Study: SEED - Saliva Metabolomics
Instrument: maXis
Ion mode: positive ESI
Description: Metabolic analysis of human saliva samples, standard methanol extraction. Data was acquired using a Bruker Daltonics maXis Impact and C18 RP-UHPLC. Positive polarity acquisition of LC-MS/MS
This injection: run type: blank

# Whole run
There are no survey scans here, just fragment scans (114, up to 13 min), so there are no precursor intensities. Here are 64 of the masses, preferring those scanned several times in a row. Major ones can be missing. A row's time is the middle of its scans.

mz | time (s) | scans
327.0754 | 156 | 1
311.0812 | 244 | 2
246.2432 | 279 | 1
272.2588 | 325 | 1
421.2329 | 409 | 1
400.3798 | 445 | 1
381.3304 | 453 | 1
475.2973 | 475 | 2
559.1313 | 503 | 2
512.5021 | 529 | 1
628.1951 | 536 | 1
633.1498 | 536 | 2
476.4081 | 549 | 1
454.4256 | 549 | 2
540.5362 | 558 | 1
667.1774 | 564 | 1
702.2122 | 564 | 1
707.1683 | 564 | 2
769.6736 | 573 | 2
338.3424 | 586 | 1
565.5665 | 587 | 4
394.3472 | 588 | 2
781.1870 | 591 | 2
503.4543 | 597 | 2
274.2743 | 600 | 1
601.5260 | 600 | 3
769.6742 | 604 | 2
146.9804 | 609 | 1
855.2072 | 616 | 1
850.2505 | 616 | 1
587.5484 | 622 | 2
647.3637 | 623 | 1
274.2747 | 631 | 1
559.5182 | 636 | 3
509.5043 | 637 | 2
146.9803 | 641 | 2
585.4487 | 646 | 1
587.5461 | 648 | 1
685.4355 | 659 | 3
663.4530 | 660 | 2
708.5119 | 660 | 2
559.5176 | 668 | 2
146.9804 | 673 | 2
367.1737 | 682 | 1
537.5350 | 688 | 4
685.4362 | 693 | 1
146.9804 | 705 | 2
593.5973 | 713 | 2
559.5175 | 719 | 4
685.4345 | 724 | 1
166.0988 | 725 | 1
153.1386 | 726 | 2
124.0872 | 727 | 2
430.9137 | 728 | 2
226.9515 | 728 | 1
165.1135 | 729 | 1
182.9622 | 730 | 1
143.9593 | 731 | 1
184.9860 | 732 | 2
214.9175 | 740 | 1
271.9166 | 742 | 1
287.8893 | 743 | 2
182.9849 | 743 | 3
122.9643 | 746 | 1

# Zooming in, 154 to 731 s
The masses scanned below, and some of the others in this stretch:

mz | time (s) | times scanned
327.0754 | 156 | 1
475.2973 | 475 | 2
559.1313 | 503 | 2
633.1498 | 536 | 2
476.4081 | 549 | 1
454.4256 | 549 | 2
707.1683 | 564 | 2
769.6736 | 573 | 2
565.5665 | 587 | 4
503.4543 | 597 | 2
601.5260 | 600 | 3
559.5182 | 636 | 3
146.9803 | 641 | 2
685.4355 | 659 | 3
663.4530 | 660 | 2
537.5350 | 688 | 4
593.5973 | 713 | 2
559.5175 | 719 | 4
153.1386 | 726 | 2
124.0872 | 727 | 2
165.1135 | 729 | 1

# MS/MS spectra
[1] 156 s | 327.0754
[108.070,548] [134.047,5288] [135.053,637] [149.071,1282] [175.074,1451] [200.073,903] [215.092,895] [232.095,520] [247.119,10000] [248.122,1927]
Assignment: Neutral losses: SO3 to 247.119. Formula candidates: C12H15N4O5S+, score 0.26.

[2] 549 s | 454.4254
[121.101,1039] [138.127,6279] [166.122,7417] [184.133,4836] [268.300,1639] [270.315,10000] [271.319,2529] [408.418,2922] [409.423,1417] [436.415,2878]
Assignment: [M+H]+ of C28H55NO3; a weak lead is 10-(octadecylamino)-10-oxodecanoic acid, CCCCCCCCCCCCCCCCCCNC(=O)CCCCCCCCC(=O)O or something close to it. Confidence 0.69.
Assigned peaks:
- 121.101 C9H13+
- 138.127 C9H16N+
- 166.122 C10H16NO+
- 184.133 C10H18NO2+
- 268.300 C18H38N+
- 270.315 C18H40N+
- 408.418 C27H54NO+ (loss of CH2O2)
- 436.415 C28H54NO2+ (loss of H2O)

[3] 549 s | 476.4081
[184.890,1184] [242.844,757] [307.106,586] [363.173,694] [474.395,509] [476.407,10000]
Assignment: Appears at about the same time as scan 2, and the two masses fit one molecule, C28H55NO3, as [M+H]+ there and [M+Na]+ here. So this ion is probably C28H55NNaO3+.

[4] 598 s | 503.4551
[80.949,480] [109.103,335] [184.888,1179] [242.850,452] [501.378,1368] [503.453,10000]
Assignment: Composition C30H60N2NaO2+; not identified further. This ion alone may not settle the call.

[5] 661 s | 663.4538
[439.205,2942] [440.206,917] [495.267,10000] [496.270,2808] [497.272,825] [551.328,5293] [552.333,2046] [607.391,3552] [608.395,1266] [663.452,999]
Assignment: Level 2: Tris(2,4-di-tert-butylphenyl)phosphate | C42H63O4P | [M+H]+ | CC(C)(C)c1ccc(OP(=O)(Oc2ccc(C(C)(C)C)cc2C(C)(C)C)Oc2ccc(C(C)(C)C)cc2C(C)(C)C)c(C(C)(C)C)c1.
Assigned peaks:
- 439.205 C26H32O4P+
- 495.267 C30H40O4P+
- 551.328 C34H48O4P+
- 607.391 C38H56O4P+ (loss of C4H8)
- 663.452 C42H64O4P+ precursor

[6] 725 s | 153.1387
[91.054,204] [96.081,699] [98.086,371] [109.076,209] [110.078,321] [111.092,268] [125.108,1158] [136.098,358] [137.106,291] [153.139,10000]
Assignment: Composition C9H17N2+; not identified further. Confidence 1.00.
Assigned peaks:
- 96.081 C6H10N+ (loss of C3H7N)
- 109.076 C6H9N2+ (loss of C3H8)
- 111.092 C6H11N2+ (loss of C3H6)
- 125.108 C7H13N2+ (loss of C2H4)
- 153.139 C9H17N2+ precursor

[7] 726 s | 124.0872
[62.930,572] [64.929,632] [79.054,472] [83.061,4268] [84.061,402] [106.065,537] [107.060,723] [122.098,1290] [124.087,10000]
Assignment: Composition C6H10N3+; not identified further. Confidence 1.00.
Assigned peaks:
- 83.061 C4H7N2+ (loss of C2H3N)
- 107.060 C6H7N2+ (loss of NH3)
- 124.087 C6H10N3+ precursor

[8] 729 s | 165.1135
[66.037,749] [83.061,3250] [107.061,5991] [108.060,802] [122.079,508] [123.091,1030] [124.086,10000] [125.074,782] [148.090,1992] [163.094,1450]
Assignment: Composition C8H13N4+; not identified further. Confidence 1.00.
Assigned peaks:
- 83.061 C4H7N2+ (loss of C4H6N2)
- 107.061 C6H7N2+ (loss of C2H6N2)
- 123.091 C7H11N2+ (loss of CH2N2)
- 124.086 C6H10N3+ (loss of C2H3N)

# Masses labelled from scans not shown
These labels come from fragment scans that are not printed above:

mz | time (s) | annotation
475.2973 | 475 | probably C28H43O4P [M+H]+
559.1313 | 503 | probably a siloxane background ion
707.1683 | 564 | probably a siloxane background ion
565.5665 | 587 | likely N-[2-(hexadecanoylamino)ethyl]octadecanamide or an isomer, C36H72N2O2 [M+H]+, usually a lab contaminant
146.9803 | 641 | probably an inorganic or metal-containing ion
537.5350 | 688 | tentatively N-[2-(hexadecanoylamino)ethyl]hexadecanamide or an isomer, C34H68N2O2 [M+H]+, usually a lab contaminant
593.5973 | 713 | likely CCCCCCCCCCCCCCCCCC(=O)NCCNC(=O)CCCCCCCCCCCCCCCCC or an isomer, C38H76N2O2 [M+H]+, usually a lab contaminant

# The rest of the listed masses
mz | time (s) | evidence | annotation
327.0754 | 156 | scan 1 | unknown
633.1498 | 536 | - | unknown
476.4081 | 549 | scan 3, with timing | probably [M+Na]+ of the molecule that gives 454.4256 (tentatively 10-(octadecylamino)-10-oxodecanoic acid or an isomer), usually a lab contaminant
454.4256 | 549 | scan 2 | tentatively 10-(octadecylamino)-10-oxodecanoic acid or an isomer, C28H55NO3 [M+H]+, usually a lab contaminant
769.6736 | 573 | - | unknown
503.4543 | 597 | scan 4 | probably C30H60N2NaO2+
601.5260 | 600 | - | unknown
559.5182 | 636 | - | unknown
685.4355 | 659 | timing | probably [M+Na]+ of the molecule that gives 663.4530 (putatively Tris(2,4-di-tert-butylphenyl)phosphate), usually a lab contaminant
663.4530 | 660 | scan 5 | putatively Tris(2,4-di-tert-butylphenyl)phosphate, C42H63O4P [M+H]+, usually a lab contaminant
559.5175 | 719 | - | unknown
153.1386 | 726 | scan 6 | C9H17N2+
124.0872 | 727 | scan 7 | C6H10N3+
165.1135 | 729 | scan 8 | C8H13N4+

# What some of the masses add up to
- At 549 s, 2 masses probably come from one molecule, tentatively 10-(octadecylamino)-10-oxodecanoic acid or an isomer (C28H55NO3), usually a lab contaminant: 454.4256 [M+H]+ and 476.4081 [M+Na]+.
- At 660 s, 2 masses probably come from one molecule, putatively Tris(2,4-di-tert-butylphenyl)phosphate (C42H63O4P), usually a lab contaminant: 663.4530 [M+H]+ and 685.4355 [M+Na]+.